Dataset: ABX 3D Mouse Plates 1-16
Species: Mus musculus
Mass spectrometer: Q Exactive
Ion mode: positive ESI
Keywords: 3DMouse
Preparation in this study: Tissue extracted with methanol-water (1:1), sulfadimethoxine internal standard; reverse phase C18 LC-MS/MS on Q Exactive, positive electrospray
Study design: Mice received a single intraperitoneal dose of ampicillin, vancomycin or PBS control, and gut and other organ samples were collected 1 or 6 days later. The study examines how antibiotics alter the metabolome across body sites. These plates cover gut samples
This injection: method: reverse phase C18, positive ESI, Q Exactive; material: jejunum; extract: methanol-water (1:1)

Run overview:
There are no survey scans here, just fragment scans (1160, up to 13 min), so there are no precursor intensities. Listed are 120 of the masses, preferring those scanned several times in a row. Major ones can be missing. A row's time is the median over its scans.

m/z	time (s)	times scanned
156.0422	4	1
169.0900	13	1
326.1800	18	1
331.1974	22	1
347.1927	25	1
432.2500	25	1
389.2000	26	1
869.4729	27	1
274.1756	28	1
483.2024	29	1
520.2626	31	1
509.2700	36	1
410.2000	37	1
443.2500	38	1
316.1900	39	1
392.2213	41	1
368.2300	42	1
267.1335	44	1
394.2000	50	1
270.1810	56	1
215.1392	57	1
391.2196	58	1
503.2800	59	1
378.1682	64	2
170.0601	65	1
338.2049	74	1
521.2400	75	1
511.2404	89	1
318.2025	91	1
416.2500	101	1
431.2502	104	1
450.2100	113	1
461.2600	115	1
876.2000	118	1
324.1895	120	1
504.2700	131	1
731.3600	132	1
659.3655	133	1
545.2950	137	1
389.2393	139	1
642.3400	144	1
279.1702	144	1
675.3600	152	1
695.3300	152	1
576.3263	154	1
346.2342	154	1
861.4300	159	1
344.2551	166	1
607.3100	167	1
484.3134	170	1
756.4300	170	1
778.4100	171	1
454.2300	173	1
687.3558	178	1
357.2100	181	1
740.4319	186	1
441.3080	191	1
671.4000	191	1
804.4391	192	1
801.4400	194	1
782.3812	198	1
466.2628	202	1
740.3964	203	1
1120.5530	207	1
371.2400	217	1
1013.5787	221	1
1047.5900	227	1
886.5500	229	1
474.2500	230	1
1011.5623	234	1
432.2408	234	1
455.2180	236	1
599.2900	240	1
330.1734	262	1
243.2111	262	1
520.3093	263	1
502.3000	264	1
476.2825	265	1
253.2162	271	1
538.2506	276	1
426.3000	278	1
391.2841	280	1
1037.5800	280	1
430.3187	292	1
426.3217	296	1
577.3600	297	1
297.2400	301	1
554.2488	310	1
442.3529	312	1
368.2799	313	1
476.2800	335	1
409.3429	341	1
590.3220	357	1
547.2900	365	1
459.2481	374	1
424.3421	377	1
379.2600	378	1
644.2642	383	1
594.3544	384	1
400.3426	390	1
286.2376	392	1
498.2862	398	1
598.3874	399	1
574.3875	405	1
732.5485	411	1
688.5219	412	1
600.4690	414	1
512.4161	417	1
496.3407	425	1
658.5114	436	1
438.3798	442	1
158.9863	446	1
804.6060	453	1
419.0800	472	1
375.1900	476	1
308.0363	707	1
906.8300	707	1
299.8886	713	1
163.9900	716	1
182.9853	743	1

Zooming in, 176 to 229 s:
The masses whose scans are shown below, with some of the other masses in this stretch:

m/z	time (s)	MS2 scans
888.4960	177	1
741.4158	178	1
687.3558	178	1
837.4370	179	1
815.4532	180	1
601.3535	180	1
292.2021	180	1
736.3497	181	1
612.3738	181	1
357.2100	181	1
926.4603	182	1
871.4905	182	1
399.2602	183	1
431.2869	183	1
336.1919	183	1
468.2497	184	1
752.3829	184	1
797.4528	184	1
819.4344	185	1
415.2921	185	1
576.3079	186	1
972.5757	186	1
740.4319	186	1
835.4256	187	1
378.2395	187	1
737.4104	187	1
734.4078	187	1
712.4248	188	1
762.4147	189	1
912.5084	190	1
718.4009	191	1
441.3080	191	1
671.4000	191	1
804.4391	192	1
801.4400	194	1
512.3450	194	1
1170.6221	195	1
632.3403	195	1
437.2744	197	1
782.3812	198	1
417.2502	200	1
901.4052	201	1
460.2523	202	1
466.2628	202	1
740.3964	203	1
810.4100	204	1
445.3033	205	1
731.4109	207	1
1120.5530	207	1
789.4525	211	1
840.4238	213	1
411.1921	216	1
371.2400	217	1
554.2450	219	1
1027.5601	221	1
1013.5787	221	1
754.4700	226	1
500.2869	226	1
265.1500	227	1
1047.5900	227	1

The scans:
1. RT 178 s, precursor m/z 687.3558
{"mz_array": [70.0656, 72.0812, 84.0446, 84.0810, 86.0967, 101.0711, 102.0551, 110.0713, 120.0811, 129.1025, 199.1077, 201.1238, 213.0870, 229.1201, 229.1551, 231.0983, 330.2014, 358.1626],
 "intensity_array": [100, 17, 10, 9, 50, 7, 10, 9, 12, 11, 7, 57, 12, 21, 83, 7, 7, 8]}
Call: Likely formula C30H50N6O12 ([M+H]+, ion C30H51N6O12+).
Peak formulas, by exact mass:
229.1551: C11H21N2O3+
229.1201: C11H13N6+
213.0870: C9H13N2O4+
201.1238: C9H17N2O3+
199.1077: C9H15N2O3+
120.0811: C8H10N+
110.0713: C5H8N3+
102.0551: C4H8NO2+
101.0711: C4H9N2O+
86.0967: C5H12N+
84.0810: C5H10N+
84.0446: C4H6NO+
72.0812: C4H10N+
70.0656: C4H8N+

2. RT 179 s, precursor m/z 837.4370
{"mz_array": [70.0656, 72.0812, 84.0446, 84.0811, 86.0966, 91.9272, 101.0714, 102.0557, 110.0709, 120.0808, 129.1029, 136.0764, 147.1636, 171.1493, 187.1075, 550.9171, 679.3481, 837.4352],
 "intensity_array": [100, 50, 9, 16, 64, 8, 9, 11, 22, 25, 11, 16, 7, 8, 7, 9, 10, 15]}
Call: Small ions: 136.0764 C8H10NO+, 120.0808 C8H10N+, 110.0709 C5H8N3+, 102.0557 C4H8NO2+, 101.0714 C4H9N2O+, 86.0966 C5H12N+, 84.0811 C5H10N+, 84.0446 C4H6NO+, 72.0812 C4H10N+, 70.0656 C4H8N+. No confident formula. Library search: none.

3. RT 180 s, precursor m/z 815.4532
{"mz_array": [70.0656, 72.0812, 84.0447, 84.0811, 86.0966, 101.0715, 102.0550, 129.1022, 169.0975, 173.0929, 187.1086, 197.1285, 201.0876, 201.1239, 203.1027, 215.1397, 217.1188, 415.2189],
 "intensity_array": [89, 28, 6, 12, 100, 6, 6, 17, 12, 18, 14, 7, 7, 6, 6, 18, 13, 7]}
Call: Small ions: 169.0975 C8H13N2O2+, 102.0550 C4H8NO2+, 101.0715 C4H9N2O+, 86.0966 C5H12N+, 84.0811 C5H10N+, 84.0447 C4H6NO+, 72.0812 C4H10N+, 70.0656 C4H8N+. No confident formula. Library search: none.

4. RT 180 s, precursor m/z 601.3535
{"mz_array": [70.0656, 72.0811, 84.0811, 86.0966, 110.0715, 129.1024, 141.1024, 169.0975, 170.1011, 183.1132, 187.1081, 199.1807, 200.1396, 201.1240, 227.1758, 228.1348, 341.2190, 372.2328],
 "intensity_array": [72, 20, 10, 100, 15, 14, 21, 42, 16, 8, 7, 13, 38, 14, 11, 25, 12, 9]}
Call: Small ions: 169.0975 C8H13N2O2+, 141.1024 C7H13N2O+, 110.0715 C5H8N3+, 86.0966 C5H12N+, 84.0811 C5H10N+, 72.0811 C4H10N+, 70.0656 C4H8N+. No confident formula. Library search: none.

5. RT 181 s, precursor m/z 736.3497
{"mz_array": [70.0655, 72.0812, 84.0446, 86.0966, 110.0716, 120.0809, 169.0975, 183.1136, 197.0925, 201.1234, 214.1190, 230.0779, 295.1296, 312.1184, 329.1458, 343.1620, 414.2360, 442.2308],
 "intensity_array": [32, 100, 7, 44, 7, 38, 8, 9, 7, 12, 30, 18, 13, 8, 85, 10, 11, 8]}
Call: Likely formula C33H49N7O12 ([M+H]+, ion C33H50N7O12+).
Structure candidates for C33H49N7O12 [M+H]+, most likely first:
CCC(C)C(NC(=O)C(CC(=O)O)NC(=O)C(CC(N)=O)NC(=O)C(N)C(C)C)C(=O)NC(Cc1ccccc1)C(=O)NC(CCC(=O)O)C(=O)O (in silico): 0.10
other: 0.90
Peak formulas, by exact mass:
214.1190: C9H16N3O3+
201.1234: C9H17N2O3+
197.0925: C9H13N2O3+
183.1136: C9H15N2O2+
169.0975: C8H13N2O2+
120.0809: C8H10N+
110.0716: C5H8N3+
86.0966: C5H12N+
84.0446: C4H6NO+
72.0812: C4H10N+
70.0655: C4H8N+

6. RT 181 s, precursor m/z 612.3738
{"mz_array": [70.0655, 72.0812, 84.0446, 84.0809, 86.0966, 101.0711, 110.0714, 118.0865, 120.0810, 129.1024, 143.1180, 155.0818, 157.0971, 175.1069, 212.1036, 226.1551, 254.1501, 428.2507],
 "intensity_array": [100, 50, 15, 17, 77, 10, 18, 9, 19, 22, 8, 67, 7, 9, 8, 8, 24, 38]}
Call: Tentative composition C28H50N7O8+. This scan alone may not settle the call.
Peak formulas, by exact mass:
428.2507: C19H34N5O6+
254.1501: C12H20N3O3+
226.1551: C11H20N3O2+
212.1036: C9H14N3O3+
157.0971: C7H13N2O2+
155.0818: C7H11N2O2+
143.1180: C7H15N2O+
120.0810: C8H10N+
118.0865: C5H12NO2+
110.0714: C5H8N3+
101.0711: C4H9N2O+
86.0966: C5H12N+
84.0809: C5H10N+
84.0446: C4H6NO+
72.0812: C4H10N+
70.0655: C4H8N+

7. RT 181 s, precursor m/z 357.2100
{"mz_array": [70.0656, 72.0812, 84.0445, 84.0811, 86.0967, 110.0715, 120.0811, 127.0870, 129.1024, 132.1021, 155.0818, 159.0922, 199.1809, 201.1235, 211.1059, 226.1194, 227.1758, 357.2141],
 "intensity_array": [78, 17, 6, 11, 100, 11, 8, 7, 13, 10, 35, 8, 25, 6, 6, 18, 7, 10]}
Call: Small ions: 159.0922 C10H11N2+, 155.0818 C7H11N2O2+, 132.1021 C6H14NO2+, 127.0870 C6H11N2O+, 120.0811 C8H10N+, 110.0715 C5H8N3+, 86.0967 C5H12N+, 84.0811 C5H10N+, 84.0445 C4H6NO+, 72.0812 C4H10N+, 70.0656 C4H8N+. No confident formula. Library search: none.

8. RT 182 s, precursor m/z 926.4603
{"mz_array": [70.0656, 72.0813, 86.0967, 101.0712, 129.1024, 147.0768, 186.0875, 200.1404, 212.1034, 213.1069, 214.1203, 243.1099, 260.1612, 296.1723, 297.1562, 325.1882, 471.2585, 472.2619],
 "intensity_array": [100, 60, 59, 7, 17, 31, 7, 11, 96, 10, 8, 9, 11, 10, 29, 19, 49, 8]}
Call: Tentative composition C39H69N9NaO13S+. This ion alone may not settle the call.
Peak formulas, by exact mass:
296.1723: C13H22N5O3+
186.0875: C7H12N3O3+
147.0768: C5H11N2O3+
101.0712: C4H9N2O+
86.0967: C5H12N+
72.0813: C4H10N+
70.0656: C4H8N+

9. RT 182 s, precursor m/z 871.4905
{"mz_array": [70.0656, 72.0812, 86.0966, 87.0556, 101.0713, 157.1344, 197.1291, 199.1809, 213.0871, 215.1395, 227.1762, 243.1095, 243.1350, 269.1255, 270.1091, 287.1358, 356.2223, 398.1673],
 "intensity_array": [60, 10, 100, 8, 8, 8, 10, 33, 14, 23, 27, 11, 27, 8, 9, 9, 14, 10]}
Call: Small ions: 157.1344 C8H17N2O+, 101.0713 C4H9N2O+, 87.0556 C3H7N2O+, 86.0966 C5H12N+, 72.0812 C4H10N+, 70.0656 C4H8N+. No confident formula. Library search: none.

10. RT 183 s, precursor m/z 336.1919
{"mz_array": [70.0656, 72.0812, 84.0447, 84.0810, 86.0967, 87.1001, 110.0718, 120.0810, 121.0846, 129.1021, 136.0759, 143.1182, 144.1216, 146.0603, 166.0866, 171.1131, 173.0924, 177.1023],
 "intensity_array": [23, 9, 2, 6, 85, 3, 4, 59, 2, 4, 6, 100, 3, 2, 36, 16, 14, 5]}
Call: Likely formula C17H25N3O4 ([M+H]+, ion C17H26N3O4+).
Structure candidates for C17H25N3O4 [M+H]+, most likely first:
Gly-Ile-Phe, CCC(C)C(NC(=O)CN)C(=O)NC(Cc1ccccc1)C(=O)O: 0.22
Gly-Leu-Phe, CC(C)CC(NC(=O)CN)C(=O)NC(Cc1ccccc1)C(=O)O: 0.19
other: 0.59
Peak formulas, by exact mass:
177.1023: C10H13N2O+
173.0924: C7H13N2O3+
171.1131: C8H15N2O2+
166.0866: C9H12NO2+
143.1182: C7H15N2O+
136.0759: C8H10NO+
120.0810: C8H10N+
110.0718: C5H8N3+
86.0967: C5H12N+
84.0810: C5H10N+
72.0812: C4H10N+
70.0656: C4H8N+

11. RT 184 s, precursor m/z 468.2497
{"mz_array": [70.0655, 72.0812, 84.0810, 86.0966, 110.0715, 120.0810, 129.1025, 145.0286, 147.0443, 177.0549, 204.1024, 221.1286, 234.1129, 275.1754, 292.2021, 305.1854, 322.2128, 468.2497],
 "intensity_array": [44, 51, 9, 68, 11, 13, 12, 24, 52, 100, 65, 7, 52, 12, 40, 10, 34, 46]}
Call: [M+H]+ of C26H33N3O5; a weak lead is COc1cc(C=CC(=O)N(CCCCN)CCCNC(=O)C=Cc2ccc(O)cc2)ccc1O or something close to it. Class: Cinnamic acids and derivatives.
Structure candidates for C26H33N3O5 [M+H]+, most likely first:
COc1cc(C=CC(=O)N(CCCCN)CCCNC(=O)C=Cc2ccc(O)cc2)ccc1O: 0.09
COc1cc(C=CC(=O)NCCCCNCCCNC(=O)C=Cc2ccc(O)cc2)ccc1O: 0.07
COc1cc(C=CC(=O)NCCCN(CCCCN)C(=O)C=Cc2ccc(O)cc2)ccc1O: 0.06
COc1cc(C=CC(=O)NCCCNCCCCNC(=O)C=Cc2ccc(O)cc2)ccc1O: 0.06
other: 0.72
Peak formulas, by exact mass:
468.2497: C26H34N3O5+ (precursor)
322.2128: C17H28N3O3+
305.1854: C17H25N2O3+
292.2021: C16H26N3O2+
275.1754: C16H23N2O2+
234.1129: C13H16NO3+
221.1286: C12H17N2O2+
204.1024: C12H14NO2+
177.0549: C10H9O3+
147.0443: C9H7O2+
145.0286: C9H5O2+
120.0810: C8H10N+
110.0715: C5H8N3+
86.0966: C5H12N+
84.0810: C5H10N+
72.0812: C4H10N+
70.0655: C4H8N+

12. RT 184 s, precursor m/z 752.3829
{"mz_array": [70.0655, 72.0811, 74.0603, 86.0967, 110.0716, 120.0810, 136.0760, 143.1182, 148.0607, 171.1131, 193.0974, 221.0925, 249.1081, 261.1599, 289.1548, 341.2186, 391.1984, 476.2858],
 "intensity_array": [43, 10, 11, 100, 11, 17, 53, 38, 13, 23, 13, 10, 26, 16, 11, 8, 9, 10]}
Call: Small ions: 171.1131 C8H15N2O2+, 143.1182 C7H15N2O+, 136.0760 C8H10NO+, 120.0810 C8H10N+, 86.0967 C5H12N+, 74.0603 C3H8NO+, 72.0811 C4H10N+, 70.0655 C4H8N+. Candidate ion formulas, none certain: C33H58N3O16+ 0.20. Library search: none.

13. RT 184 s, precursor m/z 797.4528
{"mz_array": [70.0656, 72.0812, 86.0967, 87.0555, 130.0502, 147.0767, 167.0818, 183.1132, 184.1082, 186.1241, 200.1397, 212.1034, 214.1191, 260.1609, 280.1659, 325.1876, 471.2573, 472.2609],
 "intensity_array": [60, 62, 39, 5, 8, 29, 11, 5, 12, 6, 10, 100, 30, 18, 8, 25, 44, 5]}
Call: Likely formula C35H60N10O11 ([M+H]+, ion C35H61N10O11+). Class: Polypeptides.
Peak formulas, by exact mass:
280.1659: C14H22N3O3+
260.1609: C11H22N3O4+
214.1191: C9H16N3O3+
212.1034: C9H14N3O3+
200.1397: C9H18N3O2+
186.1241: C8H16N3O2+
184.1082: C8H14N3O2+
183.1132: C9H15N2O2+
167.0818: C8H11N2O2+
147.0767: C5H11N2O3+
130.0502: C5H8NO3+
87.0555: C3H7N2O+
86.0967: C5H12N+
72.0812: C4H10N+
70.0656: C4H8N+

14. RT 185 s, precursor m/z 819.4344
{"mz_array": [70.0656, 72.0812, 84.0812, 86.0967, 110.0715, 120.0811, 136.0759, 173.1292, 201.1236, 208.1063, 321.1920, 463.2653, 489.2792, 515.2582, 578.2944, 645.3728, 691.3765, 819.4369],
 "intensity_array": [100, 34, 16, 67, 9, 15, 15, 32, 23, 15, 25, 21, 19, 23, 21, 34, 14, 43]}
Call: Appears at about the same time as scan 13, and together they fit one molecule, C35H60N10O11, as [M+H]+ there and [M+Na]+ here. So this ion is probably C35H60N10NaO11+.
Peak formulas, by exact mass:
819.4369: C35H60N10NaO11+ (precursor)
201.1236: C9H17N2O3+
173.1292: C8H17N2O2+
136.0759: C8H10NO+
120.0811: C8H10N+
110.0715: C5H8N3+
86.0967: C5H12N+
84.0812: C5H10N+
72.0812: C4H10N+
70.0656: C4H8N+

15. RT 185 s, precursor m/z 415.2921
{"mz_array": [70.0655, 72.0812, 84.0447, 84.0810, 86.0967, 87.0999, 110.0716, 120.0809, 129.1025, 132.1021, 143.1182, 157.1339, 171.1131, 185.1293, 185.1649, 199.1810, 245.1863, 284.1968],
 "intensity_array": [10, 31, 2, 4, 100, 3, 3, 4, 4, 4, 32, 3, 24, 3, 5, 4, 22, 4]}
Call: [M+H]+ of C20H38N4O5; a weak lead is CC(C)CC(NC(=O)C(CC(C)C)NC(=O)C(NC(=O)C(C)N)C(C)C)C(=O)O or something close to it. Class: Polypeptides.
Peak formulas, by exact mass:
284.1968: C14H26N3O3+
245.1863: C12H25N2O3+
199.1810: C11H23N2O+
185.1649: C10H21N2O+
171.1131: C8H15N2O2+
143.1182: C7H15N2O+
86.0967: C5H12N+
72.0812: C4H10N+
70.0655: C4H8N+

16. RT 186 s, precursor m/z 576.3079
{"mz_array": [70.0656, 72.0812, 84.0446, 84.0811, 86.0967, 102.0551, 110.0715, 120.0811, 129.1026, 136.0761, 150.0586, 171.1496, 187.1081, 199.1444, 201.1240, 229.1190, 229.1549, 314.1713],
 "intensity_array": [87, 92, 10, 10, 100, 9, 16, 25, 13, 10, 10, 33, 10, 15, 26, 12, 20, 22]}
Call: Likely formula C25H45N5O8S ([M+H]+, ion C25H46N5O8S+).
Peak formulas, by exact mass:
314.1713: C14H24N3O5+
229.1549: C11H21N2O3+
229.1190: C10H17N2O4+
201.1240: C9H17N2O3+
199.1444: C10H19N2O2+
187.1081: C8H15N2O3+
171.1496: C9H19N2O+
150.0586: C5H12NO2S+
136.0761: C8H10NO+
120.0811: C8H10N+
110.0715: C5H8N3+
102.0551: C4H8NO2+
86.0967: C5H12N+
84.0811: C5H10N+
84.0446: C4H6NO+
72.0812: C4H10N+
70.0656: C4H8N+

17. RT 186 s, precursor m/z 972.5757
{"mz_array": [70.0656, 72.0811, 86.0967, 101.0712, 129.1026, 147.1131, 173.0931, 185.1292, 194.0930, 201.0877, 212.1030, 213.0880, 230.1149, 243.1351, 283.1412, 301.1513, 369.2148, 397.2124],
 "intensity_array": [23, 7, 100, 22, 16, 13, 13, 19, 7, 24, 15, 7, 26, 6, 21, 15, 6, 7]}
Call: Small ions: 147.1131 C6H15N2O2+, 101.0712 C4H9N2O+, 86.0967 C5H12N+, 72.0811 C4H10N+, 70.0656 C4H8N+. No confident formula. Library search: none.

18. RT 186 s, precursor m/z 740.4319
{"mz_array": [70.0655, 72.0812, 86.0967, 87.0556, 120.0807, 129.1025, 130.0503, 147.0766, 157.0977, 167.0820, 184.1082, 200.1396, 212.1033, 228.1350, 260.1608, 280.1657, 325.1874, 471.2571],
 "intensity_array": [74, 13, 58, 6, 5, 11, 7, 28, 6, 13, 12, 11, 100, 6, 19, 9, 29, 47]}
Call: Small ions: 167.0820 C8H11N2O2+, 157.0977 C7H13N2O2+, 147.0766 C5H11N2O3+, 130.0503 C5H8NO3+, 87.0556 C3H7N2O+, 86.0967 C5H12N+, 72.0812 C4H10N+, 70.0655 C4H8N+. No confident formula. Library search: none.

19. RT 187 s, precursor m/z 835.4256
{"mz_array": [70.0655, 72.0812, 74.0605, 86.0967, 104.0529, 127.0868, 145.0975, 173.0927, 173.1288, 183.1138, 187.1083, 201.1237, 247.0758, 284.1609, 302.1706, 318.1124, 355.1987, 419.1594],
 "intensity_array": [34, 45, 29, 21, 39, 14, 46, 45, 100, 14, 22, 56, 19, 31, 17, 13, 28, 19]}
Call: Tentative composition C35H63N8O13S+.
Structure candidates for C35H62N8O13S [M+H]+, most likely first:
CSCCC(NC(=O)C(C)NC(=O)C(NC(=O)C(NC(=O)C(N)C(C)O)C(C)C)C(C)O)C(=O)NC(CC(=O)O)C(=O)NC(C(=O)NC(C(=O)O)C(C)C)C(C)C (in silico): 0.13
other: 0.87
Peak formulas, by exact mass:
201.1237: C9H17N2O3+
187.1083: C8H15N2O3+
173.1288: C8H17N2O2+
173.0927: C7H13N2O3+
145.0975: C6H13N2O2+
127.0868: C6H11N2O+
104.0529: C4H10NS+
86.0967: C5H12N+
74.0605: C3H8NO+
72.0812: C4H10N+
70.0655: C4H8N+

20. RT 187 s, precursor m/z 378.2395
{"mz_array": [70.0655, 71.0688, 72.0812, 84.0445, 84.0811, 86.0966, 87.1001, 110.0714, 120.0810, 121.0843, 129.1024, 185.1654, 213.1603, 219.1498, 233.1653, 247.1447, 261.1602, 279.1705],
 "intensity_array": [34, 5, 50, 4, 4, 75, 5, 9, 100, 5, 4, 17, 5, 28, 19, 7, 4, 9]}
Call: Likely formula C20H31N3O4 ([M+H]+, ion C20H32N3O4+).
Structure candidates for C20H31N3O4 [M+H]+, most likely first:
Val-Leu-Phe, CC(C)CC(NC(=O)C(N)C(C)C)C(=O)NC(Cc1ccccc1)C(=O)O: 0.19
Val-Ile-Phe, CCC(C)C(NC(=O)C(N)C(C)C)C(=O)NC(Cc1ccccc1)C(=O)O: 0.08
other: 0.73
Peak formulas, by exact mass:
279.1705: C15H23N2O3+
247.1447: C14H19N2O2+
233.1653: C14H21N2O+
219.1498: C13H19N2O+
213.1603: C11H21N2O2+
185.1654: C10H21N2O+
120.0810: C8H10N+
110.0714: C5H8N3+
86.0966: C5H12N+
84.0811: C5H10N+
84.0445: C4H6NO+
72.0812: C4H10N+
70.0655: C4H8N+

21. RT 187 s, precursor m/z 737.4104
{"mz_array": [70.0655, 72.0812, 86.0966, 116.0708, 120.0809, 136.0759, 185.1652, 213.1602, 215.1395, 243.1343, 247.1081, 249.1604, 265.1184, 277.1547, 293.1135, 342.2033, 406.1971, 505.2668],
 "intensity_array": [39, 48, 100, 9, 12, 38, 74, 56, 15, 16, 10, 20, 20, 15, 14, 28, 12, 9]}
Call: Likely formula C35H56N6O11 ([M+H]+, ion C35H57N6O11+).
Peak formulas, by exact mass:
406.1971: C20H28N3O6+
342.2033: C16H28N3O5+
293.1135: C14H17N2O5+
277.1547: C15H21N2O3+
265.1184: C13H17N2O4+
249.1604: C14H21N2O2+
247.1081: C13H15N2O3+
243.1343: C11H19N2O4+
215.1395: C10H19N2O3+
213.1602: C11H21N2O2+
185.1652: C10H21N2O+
136.0759: C8H10NO+
120.0809: C8H10N+
116.0708: C5H10NO2+
86.0966: C5H12N+
72.0812: C4H10N+
70.0655: C4H8N+

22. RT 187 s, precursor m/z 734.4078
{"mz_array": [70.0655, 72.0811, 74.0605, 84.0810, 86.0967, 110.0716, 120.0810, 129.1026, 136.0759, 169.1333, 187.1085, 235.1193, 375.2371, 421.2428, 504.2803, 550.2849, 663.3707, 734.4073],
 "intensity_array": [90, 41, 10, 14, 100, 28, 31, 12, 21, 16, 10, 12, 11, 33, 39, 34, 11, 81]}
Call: Likely formula C33H57N7O10 ([M+Na]+, ion C33H57N7NaO10+). This ion alone may not settle the call.
Peak formulas, by exact mass:
734.4073: C33H57N7NaO10+ (precursor)
235.1193: C11H15N4O2+
187.1085: C8H15N2O3+
169.1333: C9H17N2O+
136.0759: C8H10NO+
120.0810: C8H10N+
110.0716: C5H8N3+
86.0967: C5H12N+
84.0810: C5H10N+
74.0605: C3H8NO+
72.0811: C4H10N+
70.0655: C4H8N+

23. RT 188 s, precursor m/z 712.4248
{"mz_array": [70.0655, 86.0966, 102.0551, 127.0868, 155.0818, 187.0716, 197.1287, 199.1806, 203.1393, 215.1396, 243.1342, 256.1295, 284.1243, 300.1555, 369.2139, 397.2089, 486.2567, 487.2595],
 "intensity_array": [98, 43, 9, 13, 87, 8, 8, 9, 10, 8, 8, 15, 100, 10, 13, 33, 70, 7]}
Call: Comes out with scan 22, and the two masses fit one molecule, C33H57N7O10, as [M+Na]+ there and [M+H]+ here. The ion is then C33H58N7O10+.
Peak formulas, by exact mass:
486.2567: C21H36N5O8+
300.1555: C13H22N3O5+
284.1243: C12H18N3O5+
256.1295: C11H18N3O4+
243.1342: C11H19N2O4+
215.1396: C10H19N2O3+
203.1393: C9H19N2O3+
199.1806: C11H23N2O+
197.1287: C10H17N2O2+
187.0716: C7H11N2O4+
155.0818: C7H11N2O2+
127.0868: C6H11N2O+
102.0551: C4H8NO2+
86.0966: C5H12N+
70.0655: C4H8N+

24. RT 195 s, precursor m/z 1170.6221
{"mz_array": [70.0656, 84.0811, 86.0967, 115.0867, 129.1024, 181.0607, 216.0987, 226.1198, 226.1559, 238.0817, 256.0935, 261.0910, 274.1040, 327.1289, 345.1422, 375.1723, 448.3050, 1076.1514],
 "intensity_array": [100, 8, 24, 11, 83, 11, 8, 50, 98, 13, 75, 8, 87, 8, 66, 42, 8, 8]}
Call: Small ions: 115.0867 C5H11N2O+, 86.0967 C5H12N+, 84.0811 C5H10N+, 70.0656 C4H8N+. No confident formula. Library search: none.

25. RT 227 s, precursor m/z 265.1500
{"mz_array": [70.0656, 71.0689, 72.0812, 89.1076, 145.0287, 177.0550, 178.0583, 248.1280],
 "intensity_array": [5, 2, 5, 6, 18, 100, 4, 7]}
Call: Small ions: 89.1076 C4H13N2+, 72.0812 C4H10N+, 70.0656 C4H8N+. No confident formula. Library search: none.

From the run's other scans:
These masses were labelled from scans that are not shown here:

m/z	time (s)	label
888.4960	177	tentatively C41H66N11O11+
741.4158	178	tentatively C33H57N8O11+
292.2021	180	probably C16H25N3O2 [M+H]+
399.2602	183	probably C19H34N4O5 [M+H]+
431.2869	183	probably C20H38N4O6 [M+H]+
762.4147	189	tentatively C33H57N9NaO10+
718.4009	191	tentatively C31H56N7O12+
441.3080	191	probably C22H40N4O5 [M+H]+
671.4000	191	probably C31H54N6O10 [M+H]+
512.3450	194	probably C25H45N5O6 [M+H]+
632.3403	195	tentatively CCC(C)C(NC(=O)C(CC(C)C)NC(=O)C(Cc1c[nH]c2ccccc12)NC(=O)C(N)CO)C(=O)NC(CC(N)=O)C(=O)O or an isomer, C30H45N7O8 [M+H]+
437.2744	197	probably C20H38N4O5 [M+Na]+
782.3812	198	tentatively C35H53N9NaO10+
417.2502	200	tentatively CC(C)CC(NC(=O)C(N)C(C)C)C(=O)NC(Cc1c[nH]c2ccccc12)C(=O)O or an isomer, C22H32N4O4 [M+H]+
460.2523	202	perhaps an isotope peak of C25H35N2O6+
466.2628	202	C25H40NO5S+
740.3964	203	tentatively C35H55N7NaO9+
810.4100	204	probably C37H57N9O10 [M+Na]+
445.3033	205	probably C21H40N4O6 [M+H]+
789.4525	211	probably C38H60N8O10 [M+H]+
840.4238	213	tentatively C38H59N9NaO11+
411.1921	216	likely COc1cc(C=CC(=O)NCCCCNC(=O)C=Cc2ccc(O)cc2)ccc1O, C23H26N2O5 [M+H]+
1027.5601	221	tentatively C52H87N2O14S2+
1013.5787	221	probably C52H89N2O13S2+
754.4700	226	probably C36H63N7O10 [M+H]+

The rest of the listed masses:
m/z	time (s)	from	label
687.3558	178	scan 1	probably C30H50N6O12 [M+H]+
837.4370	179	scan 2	unknown
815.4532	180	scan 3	unknown
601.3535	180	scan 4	unknown
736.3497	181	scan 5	probably C33H49N7O12 [M+H]+
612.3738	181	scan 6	tentatively C28H50N7O8+
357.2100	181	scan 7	unknown
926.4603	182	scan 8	tentatively C39H69N9NaO13S+
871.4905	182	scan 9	unknown
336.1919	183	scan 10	probably C17H25N3O4 [M+H]+
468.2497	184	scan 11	tentatively COc1cc(C=CC(=O)N(CCCCN)CCCNC(=O)C=Cc2ccc(O)cc2)ccc1O or an isomer, C26H33N3O5 [M+H]+
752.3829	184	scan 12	unknown
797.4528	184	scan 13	probably C35H60N10O11 [M+H]+
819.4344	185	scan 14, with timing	probably [M+Na]+ of the molecule that gives 797.4528 (C35H60N10O11)
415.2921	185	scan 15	tentatively CC(C)CC(NC(=O)C(CC(C)C)NC(=O)C(NC(=O)C(C)N)C(C)C)C(=O)O or an isomer, C20H38N4O5 [M+H]+
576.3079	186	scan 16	probably C25H45N5O8S [M+H]+
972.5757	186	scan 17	unknown
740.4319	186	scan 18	unknown
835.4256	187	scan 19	tentatively C35H63N8O13S+
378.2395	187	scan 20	probably C20H31N3O4 [M+H]+
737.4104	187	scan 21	probably C35H56N6O11 [M+H]+
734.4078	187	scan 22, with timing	probably [M+Na]+ of the molecule that gives 712.4248 (C33H57N7O10)
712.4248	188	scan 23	probably C33H57N7O10 [M+H]+
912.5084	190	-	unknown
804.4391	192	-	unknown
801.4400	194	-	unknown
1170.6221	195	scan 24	unknown
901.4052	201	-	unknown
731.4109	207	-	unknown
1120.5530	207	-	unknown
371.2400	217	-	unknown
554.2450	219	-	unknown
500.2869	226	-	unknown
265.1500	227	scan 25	unknown
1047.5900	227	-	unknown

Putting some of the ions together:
- At 184 s, 2 masses probably come from one molecule, C35H60N10O11: 797.4528 [M+H]+ and 819.4344 [M+Na]+.
- At 188 s, 2 masses probably come from one molecule, C33H57N7O10: 712.4248 [M+H]+ and 734.4078 [M+Na]+.